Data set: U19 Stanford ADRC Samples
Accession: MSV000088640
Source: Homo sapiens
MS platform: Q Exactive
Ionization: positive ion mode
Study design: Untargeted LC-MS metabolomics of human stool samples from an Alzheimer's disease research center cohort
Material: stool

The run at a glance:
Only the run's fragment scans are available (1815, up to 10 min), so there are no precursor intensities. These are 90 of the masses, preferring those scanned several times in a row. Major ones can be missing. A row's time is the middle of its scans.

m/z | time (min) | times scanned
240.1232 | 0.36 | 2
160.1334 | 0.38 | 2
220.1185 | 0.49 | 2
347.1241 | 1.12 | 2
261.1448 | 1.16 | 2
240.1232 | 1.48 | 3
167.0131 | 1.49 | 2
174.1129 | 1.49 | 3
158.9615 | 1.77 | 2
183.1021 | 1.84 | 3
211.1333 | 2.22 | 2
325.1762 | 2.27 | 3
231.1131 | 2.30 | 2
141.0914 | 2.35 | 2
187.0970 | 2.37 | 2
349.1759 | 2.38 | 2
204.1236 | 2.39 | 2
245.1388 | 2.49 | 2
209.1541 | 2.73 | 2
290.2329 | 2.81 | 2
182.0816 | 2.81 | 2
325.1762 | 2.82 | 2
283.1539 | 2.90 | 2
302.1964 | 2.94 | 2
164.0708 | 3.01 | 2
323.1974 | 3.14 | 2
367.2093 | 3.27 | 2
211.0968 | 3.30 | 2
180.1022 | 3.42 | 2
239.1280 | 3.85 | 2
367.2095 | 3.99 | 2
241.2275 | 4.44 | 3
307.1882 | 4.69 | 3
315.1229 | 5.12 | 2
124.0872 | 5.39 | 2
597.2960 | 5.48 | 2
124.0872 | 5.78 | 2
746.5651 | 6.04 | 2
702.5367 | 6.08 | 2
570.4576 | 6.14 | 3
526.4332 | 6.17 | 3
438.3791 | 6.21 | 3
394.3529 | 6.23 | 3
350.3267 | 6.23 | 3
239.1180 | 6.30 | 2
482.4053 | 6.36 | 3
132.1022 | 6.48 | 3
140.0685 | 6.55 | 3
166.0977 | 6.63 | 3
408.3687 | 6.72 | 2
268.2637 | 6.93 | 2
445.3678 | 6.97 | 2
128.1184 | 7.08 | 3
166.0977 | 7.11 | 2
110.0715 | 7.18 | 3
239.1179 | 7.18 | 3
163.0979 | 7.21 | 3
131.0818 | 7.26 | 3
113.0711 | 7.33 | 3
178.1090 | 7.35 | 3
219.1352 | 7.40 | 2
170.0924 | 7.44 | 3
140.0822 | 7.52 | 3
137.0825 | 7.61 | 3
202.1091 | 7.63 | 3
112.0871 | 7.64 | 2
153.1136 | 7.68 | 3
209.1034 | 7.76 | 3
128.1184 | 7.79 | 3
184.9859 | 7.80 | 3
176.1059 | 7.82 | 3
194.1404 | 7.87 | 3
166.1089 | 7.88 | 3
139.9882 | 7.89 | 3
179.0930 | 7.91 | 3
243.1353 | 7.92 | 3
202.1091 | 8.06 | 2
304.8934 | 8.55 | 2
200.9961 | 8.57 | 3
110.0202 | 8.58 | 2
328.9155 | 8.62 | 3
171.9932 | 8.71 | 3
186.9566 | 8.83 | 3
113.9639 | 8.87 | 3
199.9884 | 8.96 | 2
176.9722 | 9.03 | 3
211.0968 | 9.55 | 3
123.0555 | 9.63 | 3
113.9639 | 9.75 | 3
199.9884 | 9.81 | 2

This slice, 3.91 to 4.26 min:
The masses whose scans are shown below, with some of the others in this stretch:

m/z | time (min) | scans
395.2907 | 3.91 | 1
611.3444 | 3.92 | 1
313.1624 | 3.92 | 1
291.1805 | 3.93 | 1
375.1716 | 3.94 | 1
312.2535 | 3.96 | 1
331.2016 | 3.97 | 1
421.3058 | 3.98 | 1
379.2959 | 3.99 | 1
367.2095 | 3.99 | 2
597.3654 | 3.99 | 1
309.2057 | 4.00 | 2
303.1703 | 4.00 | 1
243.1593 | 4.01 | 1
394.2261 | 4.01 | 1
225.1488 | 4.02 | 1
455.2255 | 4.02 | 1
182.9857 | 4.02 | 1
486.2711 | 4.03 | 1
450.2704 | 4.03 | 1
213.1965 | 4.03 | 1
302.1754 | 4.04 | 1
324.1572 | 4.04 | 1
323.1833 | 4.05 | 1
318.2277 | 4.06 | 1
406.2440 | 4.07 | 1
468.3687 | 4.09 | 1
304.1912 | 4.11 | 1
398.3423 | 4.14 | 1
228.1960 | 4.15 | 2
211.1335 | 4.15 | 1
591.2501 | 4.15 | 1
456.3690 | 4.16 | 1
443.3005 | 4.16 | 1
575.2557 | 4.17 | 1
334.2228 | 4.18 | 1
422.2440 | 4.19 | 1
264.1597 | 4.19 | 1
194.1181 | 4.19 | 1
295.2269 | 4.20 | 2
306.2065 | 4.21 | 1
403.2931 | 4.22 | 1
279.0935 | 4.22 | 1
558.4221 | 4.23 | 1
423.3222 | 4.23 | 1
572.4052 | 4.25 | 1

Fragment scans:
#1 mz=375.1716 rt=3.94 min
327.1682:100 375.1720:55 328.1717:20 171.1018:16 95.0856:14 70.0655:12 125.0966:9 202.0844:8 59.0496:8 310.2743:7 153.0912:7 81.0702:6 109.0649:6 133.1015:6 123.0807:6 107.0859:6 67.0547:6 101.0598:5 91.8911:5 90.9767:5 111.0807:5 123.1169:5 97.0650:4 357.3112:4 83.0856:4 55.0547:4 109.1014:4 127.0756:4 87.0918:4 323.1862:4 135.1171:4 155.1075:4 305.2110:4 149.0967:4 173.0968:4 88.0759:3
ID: Losses from the precursor: CH4S to 327.1682. Low-mass fragments fit 171.1018 C9H15O3+, 133.1015 C10H13+, 125.0966 C8H13O+, 123.0807 C8H11O+, 109.0649 C7H9O+, 107.0859 C8H11+, 101.0598 C5H9O2+, 95.0856 C7H11+, 81.0702 C6H9+, 70.0655 C4H8N+, 67.0547 C5H7+, 59.0496 C3H7O+.

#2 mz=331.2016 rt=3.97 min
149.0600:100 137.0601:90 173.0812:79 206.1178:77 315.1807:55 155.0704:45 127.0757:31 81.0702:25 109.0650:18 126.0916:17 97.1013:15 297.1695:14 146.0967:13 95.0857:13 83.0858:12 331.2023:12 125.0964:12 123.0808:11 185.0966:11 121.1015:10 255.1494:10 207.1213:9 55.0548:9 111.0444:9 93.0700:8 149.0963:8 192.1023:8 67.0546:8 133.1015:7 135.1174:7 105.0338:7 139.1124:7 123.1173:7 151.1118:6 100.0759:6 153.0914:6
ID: Low-mass fragments fit 155.0704 C8H11O3+, 149.0963 C10H13O+, 146.0967 C10H12N+, 139.1124 C9H15O+, 135.1174 C10H15+, 133.1015 C10H13+, 127.0757 C7H11O2+, 126.0916 C7H12NO+, 125.0964 C8H13O+, 123.1173 C9H15+, 123.0808 C8H11O+, 121.1015 C9H13+, 111.0444 C6H7O2+, 109.0650 C7H9O+, 100.0759 C5H10NO+, 97.1013 C7H13+, 95.0857 C7H11+, 93.0700 C7H9+, 83.0858 C6H11+, 81.0702 C6H9+, 67.0546 C5H7+, 55.0548 C4H7+.

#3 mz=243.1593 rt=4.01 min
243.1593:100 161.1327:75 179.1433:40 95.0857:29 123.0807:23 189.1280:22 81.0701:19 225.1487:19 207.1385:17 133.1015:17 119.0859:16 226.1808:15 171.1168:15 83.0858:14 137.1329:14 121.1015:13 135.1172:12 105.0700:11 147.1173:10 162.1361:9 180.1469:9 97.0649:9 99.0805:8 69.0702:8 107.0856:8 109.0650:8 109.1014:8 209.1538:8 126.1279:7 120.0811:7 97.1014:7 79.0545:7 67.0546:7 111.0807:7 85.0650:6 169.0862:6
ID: C13H23O4+; most likely C13H22O4 as [M+H]+. No structure assigned.
Peaks:
- m/z 67.0546 C5H7+
- m/z 69.0702 C5H9+
- m/z 79.0545 C6H7+
- m/z 81.0701 C6H9+
- m/z 83.0858 C6H11+
- m/z 85.0650 C5H9O+
- m/z 95.0857 C7H11+
- m/z 97.0649 C6H9O+
- m/z 97.1014 C7H13+
- m/z 99.0805 C6H11O+
- m/z 105.0700 C8H9+
- m/z 107.0856 C8H11+
- m/z 109.0650 C7H9O+
- m/z 109.1014 C8H13+
- m/z 111.0807 C7H11O+
- m/z 119.0859 C9H11+
- m/z 121.1015 C9H13+
- m/z 123.0807 C8H11O+
- m/z 133.1015 C10H13+
- m/z 135.1172 C10H15+
- m/z 137.1329 C10H17+
- m/z 147.1173 C11H15+
- m/z 161.1327 C12H17+
- m/z 169.0862 C9H13O3+
- m/z 171.1168 C13H15+
- m/z 179.1433 C12H19O+
- m/z 189.1280 C13H17O+
- m/z 207.1385 C13H19O2+
- m/z 225.1487 C13H21O3+
- m/z 243.1593 precursor

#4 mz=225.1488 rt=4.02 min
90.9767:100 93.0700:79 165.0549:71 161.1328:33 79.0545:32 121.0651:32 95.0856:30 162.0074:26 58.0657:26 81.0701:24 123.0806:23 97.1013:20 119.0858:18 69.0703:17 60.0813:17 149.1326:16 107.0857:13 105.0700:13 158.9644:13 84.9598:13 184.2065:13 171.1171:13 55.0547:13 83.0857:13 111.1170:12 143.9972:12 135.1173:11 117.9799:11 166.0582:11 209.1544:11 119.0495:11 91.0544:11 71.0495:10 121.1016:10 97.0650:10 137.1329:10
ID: Appears at about the same time as scan 3, and together they fit one molecule, C13H22O4, as [M+H]+ there and [M+H-H2O]+ here. The ion is then C13H21O3+.
Peaks:
- m/z 55.0547 C4H7+
- m/z 69.0703 C5H9+
- m/z 71.0495 C4H7O+
- m/z 79.0545 C6H7+
- m/z 81.0701 C6H9+
- m/z 83.0857 C6H11+
- m/z 91.0544 C7H7+
- m/z 93.0700 C7H9+
- m/z 95.0856 C7H11+
- m/z 97.0650 C6H9O+
- m/z 97.1013 C7H13+
- m/z 105.0700 C8H9+
- m/z 107.0857 C8H11+
- m/z 111.1170 C8H15+
- m/z 119.0495 C8H7O+
- m/z 119.0858 C9H11+
- m/z 121.0651 C8H9O+
- m/z 121.1016 C9H13+
- m/z 123.0806 C8H11O+
- m/z 135.1173 C10H15+
- m/z 137.1329 C10H17+
- m/z 149.1326 C11H17+
- m/z 161.1328 C12H17+
- m/z 171.1171 C13H15+

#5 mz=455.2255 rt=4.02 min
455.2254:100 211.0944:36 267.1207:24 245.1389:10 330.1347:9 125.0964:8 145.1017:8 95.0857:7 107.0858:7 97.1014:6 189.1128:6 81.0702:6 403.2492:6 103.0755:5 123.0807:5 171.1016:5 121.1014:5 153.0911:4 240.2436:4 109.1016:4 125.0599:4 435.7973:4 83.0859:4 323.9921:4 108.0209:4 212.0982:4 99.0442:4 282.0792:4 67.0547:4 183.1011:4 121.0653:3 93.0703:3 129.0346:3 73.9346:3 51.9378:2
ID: Tentative composition C21H36NaO9+.
Peaks:
- m/z 67.0547 C5H7+
- m/z 81.0702 C6H9+
- m/z 83.0859 C6H11+
- m/z 93.0703 C7H9+
- m/z 95.0857 C7H11+
- m/z 97.1014 C7H13+
- m/z 99.0442 C5H7O2+
- m/z 103.0755 C5H11O2+
- m/z 107.0858 C8H11+
- m/z 108.0209 C6H4O2+•
- m/z 109.1016 C8H13+
- m/z 121.0653 C8H9O+
- m/z 121.1014 C9H13+
- m/z 123.0807 C8H11O+
- m/z 125.0599 C7H9O2+
- m/z 125.0964 C8H13O+
- m/z 129.0346 C9H5O+
- m/z 145.1017 C11H13+
- m/z 153.0911 C9H13O2+
- m/z 171.1016 C9H15O3+
- m/z 183.1011 C10H15O3+
- m/z 189.1128 C9H17O4+
- m/z 211.0944 C9H16NaO4+
- m/z 245.1389 C12H21O5+
- m/z 267.1207 C12H20NaO5+
- m/z 455.2254 precursor

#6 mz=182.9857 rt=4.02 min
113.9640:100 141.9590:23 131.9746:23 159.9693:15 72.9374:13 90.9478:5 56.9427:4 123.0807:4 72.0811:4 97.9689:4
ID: Reads as inorganic or metal-containing ion.

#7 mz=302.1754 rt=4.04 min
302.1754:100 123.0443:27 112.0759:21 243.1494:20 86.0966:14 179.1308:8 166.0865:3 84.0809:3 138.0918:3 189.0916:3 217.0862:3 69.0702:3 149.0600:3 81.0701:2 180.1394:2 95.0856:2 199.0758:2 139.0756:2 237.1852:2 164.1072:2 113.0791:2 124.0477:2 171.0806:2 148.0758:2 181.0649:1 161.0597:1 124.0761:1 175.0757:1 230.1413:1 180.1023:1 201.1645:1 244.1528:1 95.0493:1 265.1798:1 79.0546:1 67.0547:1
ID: C18H24NO3+; most likely C18H23NO3 as [M+H]+. No structure assigned.
Peaks:
- m/z 69.0702 C5H9+
- m/z 81.0701 C6H9+
- m/z 84.0809 C5H10N+
- m/z 86.0966 C5H12N+
- m/z 95.0856 C7H11+
- m/z 112.0759 C6H10NO+
- m/z 123.0443 C7H7O2+
- m/z 124.0761 C7H10NO+
- m/z 138.0918 C8H12NO+
- m/z 139.0756 C8H11O2+
- m/z 148.0758 C9H10NO+
- m/z 149.0600 C9H9O2+
- m/z 161.0597 C10H9O2+
- m/z 164.1072 C10H14NO+
- m/z 166.0865 C9H12NO2+
- m/z 171.0806 C12H11O+
- m/z 175.0757 C11H11O2+
- m/z 179.1308 C11H17NO+•
- m/z 180.1023 C10H14NO2+
- m/z 180.1394 C11H18NO+
- m/z 189.0916 C12H13O2+
- m/z 199.0758 C13H11O2+
- m/z 201.1645 C15H21+
- m/z 217.0862 C13H13O3+
- m/z 302.1754 precursor
Chance of each structure for C18H23NO3 [M+H]+:
- O=C(C=CC=CCCc1ccc(O)c(O)c1)N1CCCCC1 (in silico): 0.17
- none of these: 0.83

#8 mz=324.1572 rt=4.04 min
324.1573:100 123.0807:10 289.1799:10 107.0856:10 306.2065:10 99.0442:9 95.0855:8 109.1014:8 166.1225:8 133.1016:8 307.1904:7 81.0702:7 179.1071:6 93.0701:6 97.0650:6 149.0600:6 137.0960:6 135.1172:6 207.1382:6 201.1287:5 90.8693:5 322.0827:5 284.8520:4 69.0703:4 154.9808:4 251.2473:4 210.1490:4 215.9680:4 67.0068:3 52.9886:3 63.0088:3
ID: Comes out with scan 7, and the two masses fit one molecule, C18H23NO3, as [M+H]+ there and [M+Na]+ here. So this ion is probably C18H23NNaO3+.
Peaks:
- m/z 69.0703 C5H9+
- m/z 81.0702 C6H9+
- m/z 93.0701 C7H9+
- m/z 95.0855 C7H11+
- m/z 97.0650 C6H9O+
- m/z 99.0442 C5H7O2+
- m/z 107.0856 C8H11+
- m/z 109.1014 C8H13+
- m/z 123.0807 C8H11O+
- m/z 133.1016 C10H13+
- m/z 135.1172 C10H15+
- m/z 137.0960 C9H13O+
- m/z 149.0600 C9H9O2+
- m/z 166.1225 C10H16NO+
- m/z 179.1071 C11H15O2+
- m/z 201.1287 C14H17O+
- m/z 207.1382 C13H19O2+
- m/z 210.1490 C12H20NO2+
- m/z 324.1573 precursor

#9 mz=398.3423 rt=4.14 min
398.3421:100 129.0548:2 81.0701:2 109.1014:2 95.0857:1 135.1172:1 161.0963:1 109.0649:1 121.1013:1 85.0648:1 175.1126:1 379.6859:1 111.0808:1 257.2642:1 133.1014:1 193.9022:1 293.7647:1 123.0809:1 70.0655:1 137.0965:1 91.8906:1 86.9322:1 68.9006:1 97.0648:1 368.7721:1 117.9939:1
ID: Tentative composition C27H44NO+. A better scan would help confirm this.
Peaks:
- m/z 70.0655 C4H8N+
- m/z 81.0701 C6H9+
- m/z 85.0648 C5H9O+
- m/z 95.0857 C7H11+
- m/z 97.0648 C6H9O+
- m/z 109.0649 C7H9O+
- m/z 109.1014 C8H13+
- m/z 111.0808 C7H11O+
- m/z 121.1013 C9H13+
- m/z 123.0809 C8H11O+
- m/z 133.1014 C10H13+
- m/z 135.1172 C10H15+
- m/z 137.0965 C9H13O+
- m/z 161.0963 C11H13O+
- m/z 175.1126 C12H15O+
- m/z 398.3421 precursor
Chance of each structure for C27H43NO [M+H]+:
- Solanidine, CC1CCC2C(C)C3C(CC4C5CC=C6CC(O)CCC6(C)C5CCC43C)N2C1: 0.11
- CC1=C2CC3C(CC=C4CC(O)CCC43C)C2CCC1C(C)C1CCC(C)CN1: 0.05
- CC1CCC2C(C)C3(C)C4CCC5C(CC=C6CC(O)CCC65C)C4CC3N2C1: 0.03
- none of these: 0.81

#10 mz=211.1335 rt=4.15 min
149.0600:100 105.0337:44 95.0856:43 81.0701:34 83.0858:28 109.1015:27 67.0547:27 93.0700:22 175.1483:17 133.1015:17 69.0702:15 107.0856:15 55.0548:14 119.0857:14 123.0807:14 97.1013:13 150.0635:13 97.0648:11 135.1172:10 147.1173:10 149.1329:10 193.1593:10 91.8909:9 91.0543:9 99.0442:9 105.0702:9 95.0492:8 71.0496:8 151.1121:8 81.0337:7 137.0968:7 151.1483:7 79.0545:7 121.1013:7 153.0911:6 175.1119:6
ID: C12H19O3+; most likely C12H18O3 as [M+H]+. No structure assigned.
Peaks:
- m/z 55.0548 C4H7+
- m/z 67.0547 C5H7+
- m/z 69.0702 C5H9+
- m/z 71.0496 C4H7O+
- m/z 79.0545 C6H7+
- m/z 81.0337 C5H5O+
- m/z 81.0701 C6H9+
- m/z 83.0858 C6H11+
- m/z 91.0543 C7H7+
- m/z 93.0700 C7H9+
- m/z 95.0492 C6H7O+
- m/z 95.0856 C7H11+
- m/z 97.0648 C6H9O+
- m/z 97.1013 C7H13+
- m/z 99.0442 C5H7O2+
- m/z 105.0337 C7H5O+
- m/z 105.0702 C8H9+
- m/z 107.0856 C8H11+
- m/z 109.1015 C8H13+
- m/z 119.0857 C9H11+
- m/z 121.1013 C9H13+
- m/z 123.0807 C8H11O+
- m/z 133.1015 C10H13+
- m/z 135.1172 C10H15+
- m/z 137.0968 C9H13O+
- m/z 147.1173 C11H15+
- m/z 149.0600 C9H9O2+
- m/z 149.1329 C11H17+
- m/z 151.1121 C10H15O+
- m/z 153.0911 C9H13O2+
- m/z 175.1119 C12H15O+

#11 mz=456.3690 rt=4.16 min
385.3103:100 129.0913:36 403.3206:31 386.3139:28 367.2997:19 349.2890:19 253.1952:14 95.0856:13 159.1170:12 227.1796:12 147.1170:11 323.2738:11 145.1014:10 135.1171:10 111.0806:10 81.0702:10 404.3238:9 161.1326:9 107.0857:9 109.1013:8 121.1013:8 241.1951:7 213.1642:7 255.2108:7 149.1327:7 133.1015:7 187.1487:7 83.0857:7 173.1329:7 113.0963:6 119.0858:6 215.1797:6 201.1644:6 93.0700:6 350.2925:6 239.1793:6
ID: Tentatively CC(O)C(O)CCC(C)C1CCC2C3C(O)CC4CC(O)CCC4(C)C3CC(O)C12C or a related isomer (C26H46O5, [M+NH4]+). Likely class: Steroids and steroid derivatives.
Peaks:
- m/z 81.0702 C6H9+
- m/z 83.0857 C6H11+
- m/z 93.0700 C7H9+
- m/z 95.0856 C7H11+
- m/z 107.0857 C8H11+
- m/z 109.1013 C8H13+
- m/z 111.0806 C7H11O+
- m/z 113.0963 C7H13O+
- m/z 119.0858 C9H11+
- m/z 121.1013 C9H13+
- m/z 129.0913 C7H13O2+
- m/z 133.1015 C10H13+
- m/z 135.1171 C10H15+
- m/z 145.1014 C11H13+
- m/z 147.1170 C11H15+
- m/z 149.1327 C11H17+
- m/z 159.1170 C12H15+
- m/z 161.1326 C12H17+
- m/z 173.1329 C13H17+
- m/z 187.1487 C14H19+
- m/z 201.1644 C15H21+
- m/z 213.1642 C16H21+
- m/z 215.1797 C16H23+
- m/z 227.1796 C17H23+
- m/z 239.1793 C18H23+
- m/z 241.1951 C18H25+
- m/z 323.2738 C24H35+
- m/z 367.2997 C26H39O+
- m/z 385.3103 C26H41O2+
- m/z 403.3206 C26H43O3+
Chance of each structure for C26H46O5 [M+NH4]+:
- CC(O)C(O)CCC(C)C1CCC2C3C(O)CC4CC(O)CCC4(C)C3CC(O)C12C: 0.22
- CC(CCC(O)CCO)C1CCC2C3C(O)CC4CC(O)CCC4(C)C3CC(O)C12C: 0.13
- none of these: 0.65

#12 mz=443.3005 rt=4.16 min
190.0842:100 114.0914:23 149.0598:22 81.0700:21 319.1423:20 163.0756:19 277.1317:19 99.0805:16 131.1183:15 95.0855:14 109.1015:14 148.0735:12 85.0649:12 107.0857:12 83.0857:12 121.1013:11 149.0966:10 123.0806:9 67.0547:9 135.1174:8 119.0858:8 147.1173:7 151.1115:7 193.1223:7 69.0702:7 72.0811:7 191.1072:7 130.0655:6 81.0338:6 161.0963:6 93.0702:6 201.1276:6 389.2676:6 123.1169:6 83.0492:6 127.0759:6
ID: Tentative composition C24H43O7+. A better scan would help confirm this.
Peaks:
- m/z 67.0547 C5H7+
- m/z 69.0702 C5H9+
- m/z 81.0338 C5H5O+
- m/z 81.0700 C6H9+
- m/z 83.0492 C5H7O+
- m/z 83.0857 C6H11+
- m/z 85.0649 C5H9O+
- m/z 93.0702 C7H9+
- m/z 95.0855 C7H11+
- m/z 99.0805 C6H11O+
- m/z 107.0857 C8H11+
- m/z 109.1015 C8H13+
- m/z 119.0858 C9H11+
- m/z 121.1013 C9H13+
- m/z 123.0806 C8H11O+
- m/z 123.1169 C9H15+
- m/z 127.0759 C7H11O2+
- m/z 135.1174 C10H15+
- m/z 147.1173 C11H15+
- m/z 149.0598 C9H9O2+
- m/z 149.0966 C10H13O+
- m/z 151.1115 C10H15O+
- m/z 161.0963 C11H13O+
- m/z 163.0756 C10H11O2+
- m/z 191.1072 C12H15O2+
- m/z 193.1223 C12H17O2+
- m/z 201.1276 C14H17O+

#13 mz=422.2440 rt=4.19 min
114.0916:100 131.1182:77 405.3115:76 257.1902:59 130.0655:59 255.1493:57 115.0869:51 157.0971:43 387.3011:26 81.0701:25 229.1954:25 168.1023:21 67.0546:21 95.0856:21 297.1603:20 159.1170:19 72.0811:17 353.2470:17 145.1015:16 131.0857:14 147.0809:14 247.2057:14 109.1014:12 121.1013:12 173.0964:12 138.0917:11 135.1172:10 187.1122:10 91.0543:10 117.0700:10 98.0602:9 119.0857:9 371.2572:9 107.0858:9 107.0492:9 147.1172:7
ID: C25H32N3O3+; most likely C25H31N3O3 as [M+H]+. No structure assigned. A better scan would help confirm this.
Peaks:
- m/z 67.0546 C5H7+
- m/z 72.0811 C4H10N+
- m/z 81.0701 C6H9+
- m/z 91.0543 C7H7+
- m/z 95.0856 C7H11+
- m/z 98.0602 C5H8NO+
- m/z 107.0492 C7H7O+
- m/z 107.0858 C8H11+
- m/z 109.1014 C8H13+
- m/z 114.0916 C6H12NO+
- m/z 115.0869 C5H11N2O+
- m/z 117.0700 C9H9+
- m/z 119.0857 C9H11+
- m/z 121.1013 C9H13+
- m/z 130.0655 C9H8N+
- m/z 131.0857 C10H11+
- m/z 131.1182 C6H15N2O+
- m/z 135.1172 C10H15+
- m/z 138.0917 C8H12NO+
- m/z 145.1015 C11H13+
- m/z 147.0809 C10H11O+
- m/z 147.1172 C11H15+
- m/z 157.0971 C7H13N2O2+
- m/z 159.1170 C12H15+
- m/z 168.1023 C9H14NO2+
- m/z 173.0964 C12H13O+
- m/z 187.1122 C13H15O+
- m/z 229.1954 C17H25+
- m/z 247.2057 C17H27O+
- m/z 255.1493 C16H19N2O+
- m/z 257.1902 C18H25O+
- m/z 297.1603 C18H21N2O2+
- m/z 353.2470 C22H31N3O+•

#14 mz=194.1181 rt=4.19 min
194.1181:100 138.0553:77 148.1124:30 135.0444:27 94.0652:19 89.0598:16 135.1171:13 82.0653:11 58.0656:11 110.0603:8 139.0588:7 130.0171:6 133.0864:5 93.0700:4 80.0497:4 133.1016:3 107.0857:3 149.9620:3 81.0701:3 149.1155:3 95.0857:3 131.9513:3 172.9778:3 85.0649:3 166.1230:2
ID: C11H16NO2+; most likely C11H15NO2 as [M+H]+. No structure assigned.
Peaks:
- m/z 58.0656 C3H8N+
- m/z 80.0497 C5H6N+
- m/z 82.0653 C5H8N+
- m/z 93.0700 C7H9+
- m/z 94.0652 C6H8N+
- m/z 107.0857 C8H11+
- m/z 110.0603 C6H8NO+
- m/z 133.1016 C10H13+
- m/z 135.0444 C8H7O2+
- m/z 135.1171 C10H15+
- m/z 138.0553 C7H8NO2+
- m/z 148.1124 C10H14N+
- m/z 194.1181 precursor

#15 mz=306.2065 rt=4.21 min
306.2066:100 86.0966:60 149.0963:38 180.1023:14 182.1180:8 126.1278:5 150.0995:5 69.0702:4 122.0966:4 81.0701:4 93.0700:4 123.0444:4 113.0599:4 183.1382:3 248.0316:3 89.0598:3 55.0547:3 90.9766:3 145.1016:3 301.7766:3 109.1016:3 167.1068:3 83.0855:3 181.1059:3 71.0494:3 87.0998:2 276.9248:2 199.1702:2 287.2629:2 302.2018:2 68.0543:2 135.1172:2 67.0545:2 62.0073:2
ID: Tentative composition C18H28NO3+.
Peaks:
- m/z 55.0547 C4H7+
- m/z 69.0702 C5H9+
- m/z 71.0494 C4H7O+
- m/z 81.0701 C6H9+
- m/z 83.0855 C6H11+
- m/z 86.0966 C5H12N+
- m/z 93.0700 C7H9+
- m/z 109.1016 C8H13+
- m/z 113.0599 C6H9O2+
- m/z 122.0966 C8H12N+
- m/z 123.0444 C7H7O2+
- m/z 126.1278 C8H16N+
- m/z 145.1016 C11H13+
- m/z 149.0963 C10H13O+
- m/z 167.1068 C10H15O2+
- m/z 180.1023 C10H14NO2+
- m/z 182.1180 C10H16NO2+
- m/z 183.1382 C11H19O2+
- m/z 306.2066 precursor
Chance of each structure for C18H27NO3 [M+H]+:
- O=C(CCCCCCc1ccc(O)c(O)c1)N1CCCCC1 (in silico): 0.15
- none of these: 0.85

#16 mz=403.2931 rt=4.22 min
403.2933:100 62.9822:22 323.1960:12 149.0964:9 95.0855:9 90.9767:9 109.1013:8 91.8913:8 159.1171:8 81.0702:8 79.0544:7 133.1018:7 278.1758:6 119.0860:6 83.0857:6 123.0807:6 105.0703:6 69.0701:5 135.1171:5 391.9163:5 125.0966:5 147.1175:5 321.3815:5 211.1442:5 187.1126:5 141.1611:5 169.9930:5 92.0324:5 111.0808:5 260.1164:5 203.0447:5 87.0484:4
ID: C22H40N2NaO3+; most likely C22H40N2O3 as [M+Na]+. No structure assigned. Another ion of the same compound would help confirm this.
Peaks:
- m/z 69.0701 C5H9+
- m/z 79.0544 C6H7+
- m/z 81.0702 C6H9+
- m/z 83.0857 C6H11+
- m/z 95.0855 C7H11+
- m/z 105.0703 C8H9+
- m/z 109.1013 C8H13+
- m/z 111.0808 C7H11O+
- m/z 119.0860 C9H11+
- m/z 123.0807 C8H11O+
- m/z 125.0966 C8H13O+
- m/z 133.1018 C10H13+
- m/z 135.1171 C10H15+
- m/z 147.1175 C11H15+
- m/z 149.0964 C10H13O+
- m/z 159.1171 C12H15+
- m/z 187.1126 C13H15O+
- m/z 211.1442 C11H19N2O2+
- m/z 278.1758 C16H24NO3+
- m/z 403.2933 precursor

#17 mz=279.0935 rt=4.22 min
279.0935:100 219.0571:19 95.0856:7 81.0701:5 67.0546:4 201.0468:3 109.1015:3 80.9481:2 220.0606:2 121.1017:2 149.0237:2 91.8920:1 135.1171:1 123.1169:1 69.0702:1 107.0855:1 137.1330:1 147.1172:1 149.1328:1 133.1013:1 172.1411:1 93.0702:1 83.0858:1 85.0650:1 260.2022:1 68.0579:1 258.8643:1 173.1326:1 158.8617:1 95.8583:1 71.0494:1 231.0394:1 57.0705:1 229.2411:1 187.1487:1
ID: Composition C18H16OP+; not identified further.

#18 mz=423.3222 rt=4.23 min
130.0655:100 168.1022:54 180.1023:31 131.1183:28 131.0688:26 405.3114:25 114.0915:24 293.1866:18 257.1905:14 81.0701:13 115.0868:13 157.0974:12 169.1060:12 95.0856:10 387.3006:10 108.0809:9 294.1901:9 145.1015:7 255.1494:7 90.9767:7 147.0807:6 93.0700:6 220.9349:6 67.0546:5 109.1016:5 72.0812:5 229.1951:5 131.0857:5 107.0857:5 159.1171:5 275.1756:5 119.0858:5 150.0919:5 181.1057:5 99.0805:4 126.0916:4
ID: C24H43N2O4+; most likely C24H42N2O4 as [M+H]+. No structure assigned. A better scan would help confirm this.
Peaks:
- m/z 67.0546 C5H7+
- m/z 72.0812 C4H10N+
- m/z 81.0701 C6H9+
- m/z 93.0700 C7H9+
- m/z 95.0856 C7H11+
- m/z 99.0805 C6H11O+
- m/z 107.0857 C8H11+
- m/z 108.0809 C7H10N+
- m/z 109.1016 C8H13+
- m/z 114.0915 C6H12NO+
- m/z 115.0868 C5H11N2O+
- m/z 119.0858 C9H11+
- m/z 126.0916 C7H12NO+
- m/z 130.0655 C9H8N+
- m/z 131.0857 C10H11+
- m/z 131.1183 C6H15N2O+
- m/z 145.1015 C11H13+
- m/z 147.0807 C10H11O+
- m/z 150.0919 C9H12NO+
- m/z 157.0974 C7H13N2O2+
- m/z 159.1171 C12H15+
- m/z 168.1022 C9H14NO2+
- m/z 180.1023 C10H14NO2+
- m/z 229.1951 C17H25+
- m/z 293.1866 C16H25N2O3+
- m/z 387.3006 C24H39N2O2+
- m/z 405.3114 C24H41N2O3+

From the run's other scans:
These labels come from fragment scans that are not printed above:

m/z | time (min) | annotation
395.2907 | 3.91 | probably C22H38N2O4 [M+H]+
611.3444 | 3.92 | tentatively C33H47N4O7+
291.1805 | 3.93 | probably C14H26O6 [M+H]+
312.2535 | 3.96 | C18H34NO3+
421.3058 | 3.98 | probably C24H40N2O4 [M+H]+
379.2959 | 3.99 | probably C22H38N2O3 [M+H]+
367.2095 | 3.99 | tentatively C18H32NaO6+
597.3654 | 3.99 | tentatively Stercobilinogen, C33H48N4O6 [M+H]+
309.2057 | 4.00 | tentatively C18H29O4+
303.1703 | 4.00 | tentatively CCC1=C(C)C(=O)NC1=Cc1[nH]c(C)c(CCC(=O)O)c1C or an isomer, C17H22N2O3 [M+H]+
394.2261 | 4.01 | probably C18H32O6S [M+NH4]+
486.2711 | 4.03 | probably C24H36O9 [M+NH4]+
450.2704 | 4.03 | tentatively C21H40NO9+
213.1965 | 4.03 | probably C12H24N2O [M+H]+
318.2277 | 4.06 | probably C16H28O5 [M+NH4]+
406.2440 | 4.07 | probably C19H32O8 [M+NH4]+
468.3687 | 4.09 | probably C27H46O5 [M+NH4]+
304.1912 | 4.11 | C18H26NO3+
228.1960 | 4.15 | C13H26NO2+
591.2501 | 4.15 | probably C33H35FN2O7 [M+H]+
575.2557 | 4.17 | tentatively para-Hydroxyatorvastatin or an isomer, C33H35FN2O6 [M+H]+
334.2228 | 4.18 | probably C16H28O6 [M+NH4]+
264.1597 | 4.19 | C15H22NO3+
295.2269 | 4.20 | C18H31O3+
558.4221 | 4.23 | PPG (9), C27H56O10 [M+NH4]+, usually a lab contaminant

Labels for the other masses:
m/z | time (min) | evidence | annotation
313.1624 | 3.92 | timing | probably [M+Na]+ of the molecule that gives 291.1805 (C14H26O6)
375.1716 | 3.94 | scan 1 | not assigned
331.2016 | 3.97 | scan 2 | not assigned
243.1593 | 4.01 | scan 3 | probably C13H22O4 [M+H]+
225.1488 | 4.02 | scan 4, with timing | probably [M+H-H2O]+ of the molecule that gives 243.1593 (C13H22O4)
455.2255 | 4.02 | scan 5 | tentatively C21H36NaO9+
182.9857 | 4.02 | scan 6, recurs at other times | probably an inorganic or metal-containing ion (perhaps background, or a peak's tail)
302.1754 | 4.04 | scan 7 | probably C18H23NO3 [M+H]+
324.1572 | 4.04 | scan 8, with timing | probably [M+Na]+ of the molecule that gives 302.1754 (C18H23NO3)
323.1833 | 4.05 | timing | probably [M+Na]+ of the molecule that gives 318.2277 (C16H28O5)
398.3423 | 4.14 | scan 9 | tentatively C27H44NO+
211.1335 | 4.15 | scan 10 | probably C12H18O3 [M+H]+
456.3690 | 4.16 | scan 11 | tentatively CC(O)C(O)CCC(C)C1CCC2C3C(O)CC4CC(O)CCC4(C)C3CC(O)C12C or an isomer, C26H46O5 [M+NH4]+
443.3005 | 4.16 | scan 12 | tentatively C24H43O7+
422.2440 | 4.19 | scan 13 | probably C25H31N3O3 [M+H]+
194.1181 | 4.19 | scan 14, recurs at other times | probably C11H15NO2 [M+H]+ (perhaps background, or a peak's tail)
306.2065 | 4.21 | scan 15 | tentatively C18H28NO3+
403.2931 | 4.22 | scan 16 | probably C22H40N2O3 [M+Na]+
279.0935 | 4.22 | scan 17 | probably C18H16OP+
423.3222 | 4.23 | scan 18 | probably C24H42N2O4 [M+H]+
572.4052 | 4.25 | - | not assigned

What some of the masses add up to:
- At 3.93 min, 2 masses probably come from one molecule, C14H26O6: 291.1805 [M+H]+ and 313.1624 [M+Na]+.
- At 4.01 min, 2 masses probably come from one molecule, C13H22O4: 243.1593 [M+H]+ and 225.1488 [M+H-H2O]+.
- At 4.04 min, 2 masses probably come from one molecule, C18H23NO3: 302.1754 [M+H]+ and 324.1572 [M+Na]+.
- At 4.06 min, 2 masses probably come from one molecule, C16H28O5: 318.2277 [M+NH4]+ and 323.1833 [M+Na]+.